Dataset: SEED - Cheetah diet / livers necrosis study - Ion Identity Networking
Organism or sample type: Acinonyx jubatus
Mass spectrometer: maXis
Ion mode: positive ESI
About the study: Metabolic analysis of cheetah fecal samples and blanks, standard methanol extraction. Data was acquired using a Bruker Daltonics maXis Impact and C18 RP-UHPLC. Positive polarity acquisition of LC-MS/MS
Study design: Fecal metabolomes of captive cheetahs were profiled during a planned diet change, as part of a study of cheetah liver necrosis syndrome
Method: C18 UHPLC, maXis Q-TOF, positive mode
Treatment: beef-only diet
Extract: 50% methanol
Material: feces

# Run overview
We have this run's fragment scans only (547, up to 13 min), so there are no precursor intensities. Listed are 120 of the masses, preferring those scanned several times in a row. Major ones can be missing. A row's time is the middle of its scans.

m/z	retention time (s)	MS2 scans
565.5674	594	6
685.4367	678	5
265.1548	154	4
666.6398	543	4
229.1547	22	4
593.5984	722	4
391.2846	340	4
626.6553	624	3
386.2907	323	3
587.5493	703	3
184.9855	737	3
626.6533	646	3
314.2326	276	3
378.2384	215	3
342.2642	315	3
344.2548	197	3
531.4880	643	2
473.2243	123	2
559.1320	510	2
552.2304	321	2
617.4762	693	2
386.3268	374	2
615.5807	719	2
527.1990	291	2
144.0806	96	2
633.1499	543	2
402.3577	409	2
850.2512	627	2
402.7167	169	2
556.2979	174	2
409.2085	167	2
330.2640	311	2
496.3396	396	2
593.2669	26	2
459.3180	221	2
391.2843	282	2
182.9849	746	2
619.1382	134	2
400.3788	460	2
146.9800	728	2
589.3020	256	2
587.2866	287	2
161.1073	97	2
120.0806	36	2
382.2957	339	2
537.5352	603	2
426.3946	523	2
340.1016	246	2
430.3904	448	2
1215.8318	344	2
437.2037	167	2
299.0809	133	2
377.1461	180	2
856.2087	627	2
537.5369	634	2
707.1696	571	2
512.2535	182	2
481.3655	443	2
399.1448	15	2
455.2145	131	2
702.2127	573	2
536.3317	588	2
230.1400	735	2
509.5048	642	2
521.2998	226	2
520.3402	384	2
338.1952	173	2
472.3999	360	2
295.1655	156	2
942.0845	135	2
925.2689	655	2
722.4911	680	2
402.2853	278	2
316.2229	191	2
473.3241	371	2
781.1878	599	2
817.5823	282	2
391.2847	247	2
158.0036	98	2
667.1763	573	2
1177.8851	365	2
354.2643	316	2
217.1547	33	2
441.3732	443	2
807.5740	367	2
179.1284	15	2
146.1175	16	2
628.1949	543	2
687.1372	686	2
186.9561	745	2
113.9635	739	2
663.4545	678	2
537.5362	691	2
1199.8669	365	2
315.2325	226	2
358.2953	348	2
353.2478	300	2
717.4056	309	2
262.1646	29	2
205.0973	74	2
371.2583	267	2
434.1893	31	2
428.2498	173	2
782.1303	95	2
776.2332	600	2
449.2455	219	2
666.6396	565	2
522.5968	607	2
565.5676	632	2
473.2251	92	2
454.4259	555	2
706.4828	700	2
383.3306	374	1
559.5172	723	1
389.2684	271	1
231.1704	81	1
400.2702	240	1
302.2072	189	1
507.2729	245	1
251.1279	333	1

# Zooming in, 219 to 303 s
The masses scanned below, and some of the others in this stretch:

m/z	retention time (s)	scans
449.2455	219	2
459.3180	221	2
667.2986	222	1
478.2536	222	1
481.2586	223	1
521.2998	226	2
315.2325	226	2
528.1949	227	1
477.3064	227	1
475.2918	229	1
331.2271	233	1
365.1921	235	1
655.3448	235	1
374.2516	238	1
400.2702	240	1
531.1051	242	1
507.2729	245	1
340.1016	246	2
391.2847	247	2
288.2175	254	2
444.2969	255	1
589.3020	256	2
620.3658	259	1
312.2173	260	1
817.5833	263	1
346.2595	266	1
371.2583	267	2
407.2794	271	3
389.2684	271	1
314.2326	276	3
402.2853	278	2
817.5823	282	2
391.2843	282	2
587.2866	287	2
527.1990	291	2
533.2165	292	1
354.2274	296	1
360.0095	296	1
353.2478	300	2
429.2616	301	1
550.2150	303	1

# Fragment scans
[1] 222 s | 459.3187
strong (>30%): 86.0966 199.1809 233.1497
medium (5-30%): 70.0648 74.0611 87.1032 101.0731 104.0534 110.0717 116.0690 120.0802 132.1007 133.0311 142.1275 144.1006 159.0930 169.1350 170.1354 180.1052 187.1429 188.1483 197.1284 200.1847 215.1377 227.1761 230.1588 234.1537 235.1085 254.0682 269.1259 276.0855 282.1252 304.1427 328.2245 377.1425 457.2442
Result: C22H43N4O6+; most likely C22H42N4O6 as [M+H]+. No structure assigned. (p = 0.96). Class: Polypeptides.
Peak formulas, by exact mass: m/z 70.0648 C4H8N+; m/z 86.0966 C5H12N+; m/z 110.0717 C5H8N3+; m/z 120.0802 C8H10N+; m/z 197.1284 C10H17N2O2+; m/z 199.1809 C11H23N2O+; m/z 227.1761 C12H23N2O2+; m/z 233.1497 C10H21N2O4+; m/z 235.1085 C12H15N2O3+

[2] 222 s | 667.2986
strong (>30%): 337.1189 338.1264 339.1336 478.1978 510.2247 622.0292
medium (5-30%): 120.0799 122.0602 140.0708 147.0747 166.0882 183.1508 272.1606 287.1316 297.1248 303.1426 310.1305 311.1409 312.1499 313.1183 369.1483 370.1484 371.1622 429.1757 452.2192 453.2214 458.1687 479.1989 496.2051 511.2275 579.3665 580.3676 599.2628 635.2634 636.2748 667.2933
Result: C34H43N4O10+; most likely C34H42N4O10 as [M+H]+. No structure assigned. (p = 0.91). Class: Tetrapyrroles and derivatives.
Structure candidates for C34H42N4O10 [M+H]+, most likely first: COC(=O)C1C(=O)c2c([nH]c(CC3NC(=O)C(C)=C3CCO)c2C)C1c1[nH]c(CC2NC(=O)C(C(O)CO)=C2C)c(C)c1CCC(=O)O (in silico), p=16%; other, p=84%
Peak formulas, by exact mass: m/z 120.0799 C8H10N+; m/z 122.0602 C7H8NO+; m/z 140.0708 C7H10NO2+; m/z 272.1606 C12H22N3O4+; m/z 312.1499 C21H18N3+; m/z 313.1183 C17H17N2O4+; m/z 337.1189 C19H17N2O4+; m/z 338.1264 C19H18N2O4+•; m/z 339.1336 C19H19N2O4+; m/z 369.1483 C25H21O3+; m/z 370.1484 C17H24NO8+; m/z 371.1622 C23H21N3O2+•; m/z 478.1978 C26H28N3O6+; m/z 667.2933 precursor

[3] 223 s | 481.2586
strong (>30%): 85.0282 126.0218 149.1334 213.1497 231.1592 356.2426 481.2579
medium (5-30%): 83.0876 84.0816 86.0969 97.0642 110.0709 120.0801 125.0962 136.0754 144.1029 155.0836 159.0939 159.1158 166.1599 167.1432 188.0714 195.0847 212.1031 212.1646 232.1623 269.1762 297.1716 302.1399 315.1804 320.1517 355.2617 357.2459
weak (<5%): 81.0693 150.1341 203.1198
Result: C21H41N2O8S+; most likely C21H40N2O8S as [M+H]+. No structure assigned. (p = 0.93). Class: Fatty Acyls.
Structure candidates for C21H40N2O8S [M+H]+, most likely first: C[N+](C)(C)CC(CC(=O)[O-])OC(=O)CCCCCCCCCCC(=O)NCCS(=O)(=O)O (in silico), p=22%; other, p=78%
Peak formulas, by exact mass: m/z 81.0693 C6H9+; m/z 84.0816 C5H10N+; m/z 85.0282 C4H5O2+; m/z 86.0969 C5H12N+; m/z 97.0642 C6H9O+; m/z 120.0801 C8H10N+; m/z 125.0962 C8H13O+; m/z 126.0218 C2H8NO3S+; m/z 136.0754 C8H10NO+; m/z 149.1334 C11H17+; m/z 159.1158 C12H15+; m/z 166.1599 C11H20N+; m/z 167.1432 C11H19O+; m/z 188.0714 C11H10NO2+; m/z 212.1646 C12H22NO2+; m/z 231.1592 C12H23O4+; m/z 269.1762 C18H23NO+•; m/z 315.1804 C16H27O6+; m/z 320.1517 C14H26NO5S+; m/z 356.2426 C19H34NO5+; m/z 481.2579 precursor

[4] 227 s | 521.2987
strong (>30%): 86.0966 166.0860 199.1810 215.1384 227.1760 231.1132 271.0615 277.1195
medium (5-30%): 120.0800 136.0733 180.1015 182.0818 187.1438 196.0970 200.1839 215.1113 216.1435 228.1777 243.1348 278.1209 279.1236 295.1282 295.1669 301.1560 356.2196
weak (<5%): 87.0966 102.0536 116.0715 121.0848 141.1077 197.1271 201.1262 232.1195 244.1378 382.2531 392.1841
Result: C26H41N4O7+; most likely C26H40N4O7 as [M+H]+. No structure assigned. (p = 0.96).
Structure candidates for C26H40N4O7 [M+H]+, most likely first: CCC(C)C(N)C(=O)NC(C(=O)NC(CCC(=O)O)C(=O)NC(Cc1ccccc1)C(=O)O)C(C)CC (in silico), p=11%; CCC(C)C(N)C(=O)NC(CC(C)C)C(=O)NC(CCC(=O)O)C(=O)NC(Cc1ccccc1)C(=O)O (in silico), p=4%; CCC(C)C(NC(=O)C(N)CC(C)C)C(=O)NC(CCC(=O)O)C(=O)NC(Cc1ccccc1)C(=O)O (in silico), p=4%; other, p=81%
Peak formulas, by exact mass: m/z 86.0966 C5H12N+; m/z 116.0715 C5H10NO2+; m/z 120.0800 C8H10N+; m/z 166.0860 C9H12NO2+; m/z 180.1015 C10H14NO2+; m/z 182.0818 C9H12NO3+; m/z 187.1438 C9H19N2O2+; m/z 196.0970 C10H14NO3+; m/z 199.1810 C11H23N2O+; m/z 215.1384 C10H19N2O3+; m/z 227.1760 C12H23N2O2+; m/z 231.1132 C13H15N2O2+; m/z 243.1348 C11H19N2O4+; m/z 295.1282 C14H19N2O5+; m/z 392.1841 C24H26NO4+

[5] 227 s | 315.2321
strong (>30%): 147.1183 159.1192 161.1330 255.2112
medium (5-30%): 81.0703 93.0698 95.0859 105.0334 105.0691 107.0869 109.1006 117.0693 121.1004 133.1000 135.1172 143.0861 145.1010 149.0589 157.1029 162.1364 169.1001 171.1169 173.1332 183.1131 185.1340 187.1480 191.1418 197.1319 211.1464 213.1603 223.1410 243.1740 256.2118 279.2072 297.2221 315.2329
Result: Composition C21H31O2+; not identified further. (p = 1.00). Class: Steroids and steroid derivatives.
Peak formulas, by exact mass: m/z 81.0703 C6H9+; m/z 93.0698 C7H9+; m/z 95.0859 C7H11+; m/z 105.0334 C7H5O+; m/z 105.0691 C8H9+; m/z 109.1006 C8H13+; m/z 117.0693 C9H9+; m/z 121.1004 C9H13+; m/z 135.1172 C10H15+; m/z 143.0861 C11H11+; m/z 145.1010 C11H13+; m/z 149.0589 C9H9O2+; m/z 161.1330 C12H17+; m/z 169.1001 C13H13+; m/z 171.1169 C13H15+; m/z 173.1332 C13H17+; m/z 187.1480 C14H19+; m/z 197.1319 C15H17+; m/z 243.1740 C17H23O+ (loss of C4H8O); m/z 255.2112 C19H27+ (loss of C2H4O2); m/z 297.2221 C21H29O+ (loss of H2O); m/z 315.2329 precursor

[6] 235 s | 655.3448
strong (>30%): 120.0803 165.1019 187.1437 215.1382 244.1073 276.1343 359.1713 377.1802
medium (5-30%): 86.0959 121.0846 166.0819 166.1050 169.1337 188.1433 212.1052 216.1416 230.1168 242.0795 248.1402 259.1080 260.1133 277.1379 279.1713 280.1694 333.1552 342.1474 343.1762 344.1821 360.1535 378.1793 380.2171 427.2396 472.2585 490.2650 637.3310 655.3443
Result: C33H47N6O8+; most likely C33H46N6O8 as [M+H]+. No structure assigned. (p = 0.98). Class: Carboxylic acids and derivatives.
Structure candidates for C33H46N6O8 [M+H]+, most likely first: CCC(C)C(NC(=O)C(NC(=O)C(CCC(N)=O)NC(=O)C(N)Cc1ccccc1)C(C)O)C(=O)NC(Cc1ccccc1)C(=O)O (in silico), p=13%; CC(C)CC(NC(=O)C(NC(=O)C(CCC(N)=O)NC(=O)C(N)Cc1ccccc1)C(C)O)C(=O)NC(Cc1ccccc1)C(=O)O (in silico), p=8%; other, p=79%
Peak formulas, by exact mass: m/z 86.0959 C5H12N+; m/z 120.0803 C8H10N+; m/z 165.1019 C9H13N2O+; m/z 166.0819 C4H12N3O4+; m/z 169.1337 C9H17N2O+; m/z 187.1437 C9H19N2O2+; m/z 188.1433 C13H18N+; m/z 212.1052 C12H12N4+•; m/z 215.1382 C10H19N2O3+; m/z 230.1168 C14H16NO2+; m/z 242.0795 C12H10N4O2+•; m/z 244.1073 C13H14N3O2+; m/z 259.1080 C14H15N2O3+; m/z 276.1343 C14H18N3O3+; m/z 279.1713 C15H23N2O3+; m/z 280.1694 C19H22NO+; m/z 377.1802 C18H25N4O5+; m/z 380.2171 C19H30N3O5+; m/z 427.2396 C28H31N2O2+; m/z 472.2585 C29H34N3O3+; m/z 490.2650 C24H36N5O6+; m/z 655.3443 precursor

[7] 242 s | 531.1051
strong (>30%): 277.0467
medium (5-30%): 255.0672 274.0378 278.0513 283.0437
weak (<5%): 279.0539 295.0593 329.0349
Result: Composition C30H20NaO8+; not identified further. (p = 0.99).
Peak formulas, by exact mass: m/z 277.0467 C15H10NaO4+; m/z 283.0437 C12H11O8+

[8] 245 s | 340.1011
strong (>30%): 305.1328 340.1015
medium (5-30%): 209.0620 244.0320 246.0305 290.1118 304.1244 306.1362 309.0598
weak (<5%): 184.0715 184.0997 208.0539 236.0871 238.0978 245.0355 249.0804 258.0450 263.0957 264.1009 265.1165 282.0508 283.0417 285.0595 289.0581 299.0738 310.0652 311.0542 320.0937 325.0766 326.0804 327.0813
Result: C19H16ClFN3+; most likely C19H15ClFN3 as [M+H]+. No structure assigned. (p = 0.97). Class: Benzodiazepines.
Structure candidates for C19H15ClFN3 [M+H]+, most likely first: Cc1nc(C)n2c1CN=C(c1ccccc1F)c1cc(Cl)ccc1-2, p=13%; Cc1nc2n(c1C)-c1ccc(Cl)cc1C(c1ccccc1F)=NC2, p=4%; other, p=83%
Peak formulas, by exact mass: m/z 236.0871 C16H11FN+; m/z 244.0320 C14H8ClFN+ (loss of C5H8N2); m/z 299.0738 C17H13ClFN2+ (loss of C2H3N); m/z 304.1244 C19H15FN3+ (loss of HCl); m/z 305.1328 C19H16FN3+•; m/z 309.0598 C18H11ClFN2+ (loss of CH5N); m/z 340.1015 precursor

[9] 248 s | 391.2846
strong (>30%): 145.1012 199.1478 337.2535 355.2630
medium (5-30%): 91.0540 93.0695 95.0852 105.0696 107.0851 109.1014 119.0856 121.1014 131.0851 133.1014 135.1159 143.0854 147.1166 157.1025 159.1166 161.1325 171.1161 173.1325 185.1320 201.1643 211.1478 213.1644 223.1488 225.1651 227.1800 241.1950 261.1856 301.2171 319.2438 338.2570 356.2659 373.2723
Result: Neutral formula C24H40O5 ([M+H-H2O]+); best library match cholic acid, SMILES CC(CCC(=O)O)C1CCC2C3C(O)CC4CC(O)CCC4(C)C3CC(O)C12C.
Peak formulas, by exact mass: m/z 95.0852 C7H11+; m/z 105.0696 C8H9+; m/z 107.0851 C8H11+; m/z 109.1014 C8H13+; m/z 119.0856 C9H11+; m/z 121.1014 C9H13+; m/z 131.0851 C10H11+; m/z 133.1014 C10H13+; m/z 135.1159 C10H15+; m/z 143.0854 C11H11+; m/z 145.1012 C11H13+; m/z 147.1166 C11H15+; m/z 159.1166 C12H15+; m/z 161.1325 C12H17+; m/z 171.1161 C13H15+; m/z 173.1325 C13H17+; m/z 185.1320 C14H17+; m/z 199.1478 C15H19+; m/z 201.1643 C15H21+; m/z 211.1478 C16H19+; m/z 213.1644 C16H21+; m/z 227.1800 C17H23+; m/z 241.1950 C18H25+; m/z 261.1856 C17H25O2+; m/z 301.2171 C20H29O2+ (loss of C4H10O2); m/z 337.2535 C24H33O+ (loss of 3 H2O); m/z 355.2630 C24H35O2+ (loss of 2 H2O); m/z 373.2723 C24H37O3+ (loss of H2O)

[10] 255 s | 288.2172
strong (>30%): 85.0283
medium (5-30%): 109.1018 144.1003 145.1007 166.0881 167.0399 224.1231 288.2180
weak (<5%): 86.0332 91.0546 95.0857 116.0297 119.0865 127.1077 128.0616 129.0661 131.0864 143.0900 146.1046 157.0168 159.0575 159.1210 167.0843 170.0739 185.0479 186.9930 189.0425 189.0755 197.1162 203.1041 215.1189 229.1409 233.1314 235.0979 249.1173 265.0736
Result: Composition C15H30NO4+; not identified further. (p = 1.00).
Peak formulas, by exact mass: m/z 85.0283 C4H5O2+; m/z 91.0546 C7H7+; m/z 109.1018 C8H13+; m/z 145.1007 C11H13+; m/z 288.2180 precursor

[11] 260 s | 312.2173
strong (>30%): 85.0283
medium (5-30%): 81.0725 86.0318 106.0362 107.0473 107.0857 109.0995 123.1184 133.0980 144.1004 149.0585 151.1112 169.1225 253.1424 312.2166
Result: CAR 10:2, C17H29NO4, [M+H]+; acylcarnitine by its class-specific fragments.
Peak formulas, by exact mass: m/z 85.0283 C4H5O2+; m/z 107.0857 C8H11+; m/z 151.1112 C10H15O+; m/z 169.1225 C10H17O2+; m/z 253.1424 C14H21O4+ (loss of C3H9N); m/z 312.2166 precursor

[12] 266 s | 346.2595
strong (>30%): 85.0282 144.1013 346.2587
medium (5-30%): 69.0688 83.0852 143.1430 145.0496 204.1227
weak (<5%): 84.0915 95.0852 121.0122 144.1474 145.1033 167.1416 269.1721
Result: Lipid: CAR 11:0;O (C18H35NO5, [M+H]+). The places of the oxygens and of any double bond are not determined.
Peak formulas, by exact mass: m/z 83.0852 C6H11+; m/z 85.0282 C4H5O2+; m/z 143.1430 C9H19O+; m/z 144.1013 C7H14NO2+; m/z 145.0496 C6H9O4+; m/z 204.1227 C9H18NO4+; m/z 346.2587 precursor

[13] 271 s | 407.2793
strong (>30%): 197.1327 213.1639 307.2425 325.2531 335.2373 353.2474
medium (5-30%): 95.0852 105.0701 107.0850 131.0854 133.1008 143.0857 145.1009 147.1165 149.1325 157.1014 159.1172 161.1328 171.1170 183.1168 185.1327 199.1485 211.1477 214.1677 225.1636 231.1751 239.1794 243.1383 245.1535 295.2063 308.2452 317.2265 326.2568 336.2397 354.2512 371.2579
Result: Neutral formula C24H38O5 ([M+H]+); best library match 3-alpha-7-beta-12-keto, SMILES CC(CCC(=O)O)C1CCC2C3C(O)CC4CC(O)CCC4(C)C3CC(=O)C12C.
Peak formulas, by exact mass: m/z 105.0701 C8H9+; m/z 107.0850 C8H11+; m/z 131.0854 C10H11+; m/z 133.1008 C10H13+; m/z 143.0857 C11H11+; m/z 145.1009 C11H13+; m/z 147.1165 C11H15+; m/z 149.1325 C11H17+; m/z 157.1014 C12H13+; m/z 159.1172 C12H15+; m/z 161.1328 C12H17+; m/z 171.1170 C13H15+; m/z 183.1168 C14H15+; m/z 185.1327 C14H17+; m/z 197.1327 C15H17+; m/z 199.1485 C15H19+; m/z 211.1477 C16H19+; m/z 213.1639 C16H21+; m/z 231.1751 C16H23O+; m/z 245.1535 C16H21O2+; m/z 295.2063 C21H27O+; m/z 307.2425 C23H31+; m/z 317.2265 C24H29+; m/z 325.2531 C23H33O+; m/z 335.2373 C24H31O+; m/z 353.2474 C24H33O2+ (loss of 3 H2O); m/z 371.2579 C24H35O3+ (loss of 2 H2O)

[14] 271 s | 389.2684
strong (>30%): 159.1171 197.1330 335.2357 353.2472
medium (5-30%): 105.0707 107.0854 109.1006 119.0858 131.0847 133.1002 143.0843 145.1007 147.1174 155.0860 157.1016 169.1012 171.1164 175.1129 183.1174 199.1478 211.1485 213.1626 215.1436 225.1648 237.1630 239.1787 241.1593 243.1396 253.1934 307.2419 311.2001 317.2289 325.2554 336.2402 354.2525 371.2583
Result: Appears at about the same time as scan 13, and together they fit one molecule, C24H38O5, as [M+H]+ there and [M+H-H2O]+ here. Tentatively 3-alpha-7-beta-12-keto, CC(CCC(=O)O)C1CCC2C3C(O)CC4CC(O)CCC4(C)C3CC(=O)C12C (C24H38O5, [M+H-H2O]+). (p = 0.68). Class: Steroids and steroid derivatives.
Structure candidates, most likely first: 3-alpha-7-beta-12-keto, CC(CCC(=O)O)C1CCC2C3C(O)CC4CC(O)CCC4(C)C3CC(=O)C12C as [M+H-H2O]+, p=68%; 3alpha-Hydroxy-12-oxo-5beta-chol-8(14)-en-24-oic Acid, CC(CCC(=O)O)C1CCC2=C3CCC4CC(O)CCC4(C)C3CC(=O)C21C as [M+H]+, p=9%; other, p=23%
Peak formulas, by exact mass: m/z 105.0707 C8H9+; m/z 107.0854 C8H11+; m/z 109.1006 C8H13+; m/z 119.0858 C9H11+; m/z 131.0847 C10H11+; m/z 133.1002 C10H13+; m/z 145.1007 C11H13+; m/z 147.1174 C11H15+; m/z 155.0860 C12H11+; m/z 157.1016 C12H13+; m/z 159.1171 C12H15+; m/z 169.1012 C13H13+; m/z 171.1164 C13H15+; m/z 183.1174 C14H15+; m/z 197.1330 C15H17+; m/z 199.1478 C15H19+; m/z 211.1485 C16H19+; m/z 215.1436 C15H19O+; m/z 239.1787 C18H23+; m/z 241.1593 C17H21O+; m/z 307.2419 C23H31+; m/z 311.2001 C21H27O2+; m/z 335.2357 C24H31O+ (loss of 3 H2O); m/z 353.2472 C24H33O2+ (loss of 2 H2O); m/z 371.2583 C24H35O3+ (loss of H2O)

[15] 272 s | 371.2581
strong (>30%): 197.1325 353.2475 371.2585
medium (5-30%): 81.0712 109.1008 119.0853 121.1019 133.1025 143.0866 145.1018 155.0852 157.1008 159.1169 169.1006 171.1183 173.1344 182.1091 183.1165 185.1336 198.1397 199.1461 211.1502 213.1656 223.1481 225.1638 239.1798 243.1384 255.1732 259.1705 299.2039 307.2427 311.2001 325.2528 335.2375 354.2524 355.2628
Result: Appears at about the same time as scan 13, and together they fit one molecule, C24H38O5, as [M+H]+ there and [M+H-2H2O]+ here. That would make the ion C24H35O3+.
Peak formulas, by exact mass: m/z 109.1008 C8H13+; m/z 119.0853 C9H11+; m/z 121.1019 C9H13+; m/z 145.1018 C11H13+; m/z 155.0852 C12H11+; m/z 157.1008 C12H13+; m/z 159.1169 C12H15+; m/z 169.1006 C13H13+; m/z 183.1165 C14H15+; m/z 197.1325 C15H17+; m/z 198.1397 C15H18+•; m/z 223.1481 C17H19+; m/z 225.1638 C17H21+; m/z 239.1798 C18H23+; m/z 243.1384 C16H19O2+; m/z 255.1732 C18H23O+; m/z 307.2427 C23H31+ (loss of CH2O2 + H2O); m/z 311.2001 C21H27O2+ (loss of C3H8O); m/z 325.2528 C23H33O+ (loss of CH2O2); m/z 335.2375 C24H31O+ (loss of 2 H2O); m/z 353.2475 C24H33O2+ (loss of H2O); m/z 371.2585 precursor

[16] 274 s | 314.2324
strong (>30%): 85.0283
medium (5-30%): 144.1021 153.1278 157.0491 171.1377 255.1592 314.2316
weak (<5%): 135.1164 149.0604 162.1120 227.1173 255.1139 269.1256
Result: CAR 10:1, C17H31NO4, [M+H]+; acylcarnitine by its class-specific fragments. The chain is known only by its carbons and double bonds.
Peak formulas, by exact mass: m/z 85.0283 C4H5O2+; m/z 135.1164 C10H15+; m/z 144.1021 C7H14NO2+; m/z 149.0604 C9H9O2+; m/z 153.1278 C10H17O+; m/z 157.0491 C7H9O4+; m/z 171.1377 C10H19O2+; m/z 255.1592 C14H23O4+ (loss of C3H9N); m/z 314.2316 precursor

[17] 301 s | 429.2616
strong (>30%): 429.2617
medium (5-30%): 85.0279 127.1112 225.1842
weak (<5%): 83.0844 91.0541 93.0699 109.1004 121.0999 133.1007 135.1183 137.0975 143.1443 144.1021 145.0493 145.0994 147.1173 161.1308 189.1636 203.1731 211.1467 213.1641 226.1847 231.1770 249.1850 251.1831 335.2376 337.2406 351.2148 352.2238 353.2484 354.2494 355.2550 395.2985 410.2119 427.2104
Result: C24H38NaO5+; most likely C24H38O5 as [M+Na]+. No structure assigned. (p = 0.92). Class: Steroids and steroid derivatives.
Structure candidates for C24H38O5 [M+Na]+, most likely first: 3-alpha-7-beta-12-keto, CC(CCC(=O)O)C1CCC2C3C(O)CC4CC(O)CCC4(C)C3CC(=O)C12C, p=7%; 3alpha,9alpha-Dihydroxy-11-oxo-5beta-cholan-24-oic Acid, CC(CCC(=O)O)C1CCC2C3CCC4CC(O)CCC4(C)C3(O)C(=O)CC12C, p=5%; CC(CCC(=O)O)C1CCC2C3C(O)CC4CC(O)CCC4(C)C3C(=O)CC12C, p=4%; other, p=84%
Peak formulas, by exact mass: m/z 85.0279 C4H5O2+; m/z 91.0541 C7H7+; m/z 93.0699 C7H9+; m/z 109.1004 C8H13+; m/z 127.1112 C8H15O+; m/z 133.1007 C10H13+; m/z 145.0493 C6H9O4+; m/z 147.1173 C11H15+; m/z 189.1636 C14H21+; m/z 213.1641 C16H21+; m/z 225.1842 C14H25O2+; m/z 249.1850 C16H25O2+; m/z 335.2376 C24H31O+; m/z 351.2148 C18H32NaO5+ (loss of C6H6); m/z 353.2484 C24H33O2+; m/z 429.2617 precursor

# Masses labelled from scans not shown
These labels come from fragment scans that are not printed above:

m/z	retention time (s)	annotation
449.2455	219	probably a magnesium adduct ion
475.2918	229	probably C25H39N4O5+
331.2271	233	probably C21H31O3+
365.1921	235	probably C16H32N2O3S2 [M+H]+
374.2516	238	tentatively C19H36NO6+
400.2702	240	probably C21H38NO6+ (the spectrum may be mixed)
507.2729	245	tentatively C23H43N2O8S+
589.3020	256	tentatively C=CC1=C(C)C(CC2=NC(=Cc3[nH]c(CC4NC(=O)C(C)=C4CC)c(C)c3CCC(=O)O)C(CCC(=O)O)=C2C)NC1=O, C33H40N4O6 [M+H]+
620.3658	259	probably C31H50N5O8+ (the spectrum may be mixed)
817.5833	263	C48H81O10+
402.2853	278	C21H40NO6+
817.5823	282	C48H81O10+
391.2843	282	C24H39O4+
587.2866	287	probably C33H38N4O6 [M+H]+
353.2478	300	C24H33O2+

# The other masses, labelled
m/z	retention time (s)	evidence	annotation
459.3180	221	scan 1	probably C22H42N4O6 [M+H]+
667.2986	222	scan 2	probably C34H42N4O10 [M+H]+
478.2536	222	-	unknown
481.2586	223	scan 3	probably C21H40N2O8S [M+H]+
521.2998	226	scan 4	probably C26H40N4O7 [M+H]+
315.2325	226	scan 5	C21H31O2+
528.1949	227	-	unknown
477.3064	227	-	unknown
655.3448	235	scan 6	probably C33H46N6O8 [M+H]+
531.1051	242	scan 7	C30H20NaO8+
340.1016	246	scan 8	probably C19H15ClFN3 [M+H]+
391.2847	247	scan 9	putatively cholic acid, C24H40O5 [M+H-H2O]+
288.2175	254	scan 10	C15H30NO4+
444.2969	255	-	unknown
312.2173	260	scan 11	CAR 10:2, C17H29NO4 [M+H]+
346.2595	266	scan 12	CAR 11:0;O, C18H35NO5 [M+H]+
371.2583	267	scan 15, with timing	probably [M+H-2H2O]+ of the molecule that gives 407.2794 (putatively 3-alpha-7-beta-12-keto)
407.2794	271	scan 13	putatively 3-alpha-7-beta-12-keto, C24H38O5 [M+H]+
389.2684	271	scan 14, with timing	probably [M+H-H2O]+ of the molecule that gives 407.2794 (putatively 3-alpha-7-beta-12-keto)
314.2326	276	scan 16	CAR 10:1, C17H31NO4 [M+H]+
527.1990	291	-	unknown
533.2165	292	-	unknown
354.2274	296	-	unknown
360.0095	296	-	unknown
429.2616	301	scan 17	probably C24H38O5 [M+Na]+
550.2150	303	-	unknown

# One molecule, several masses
- At 271 s, 3 masses probably come from one molecule, putatively 3-alpha-7-beta-12-keto (C24H38O5): 407.2794 [M+H]+, 389.2684 [M+H-H2O]+ and 371.2583 [M+H-2H2O]+.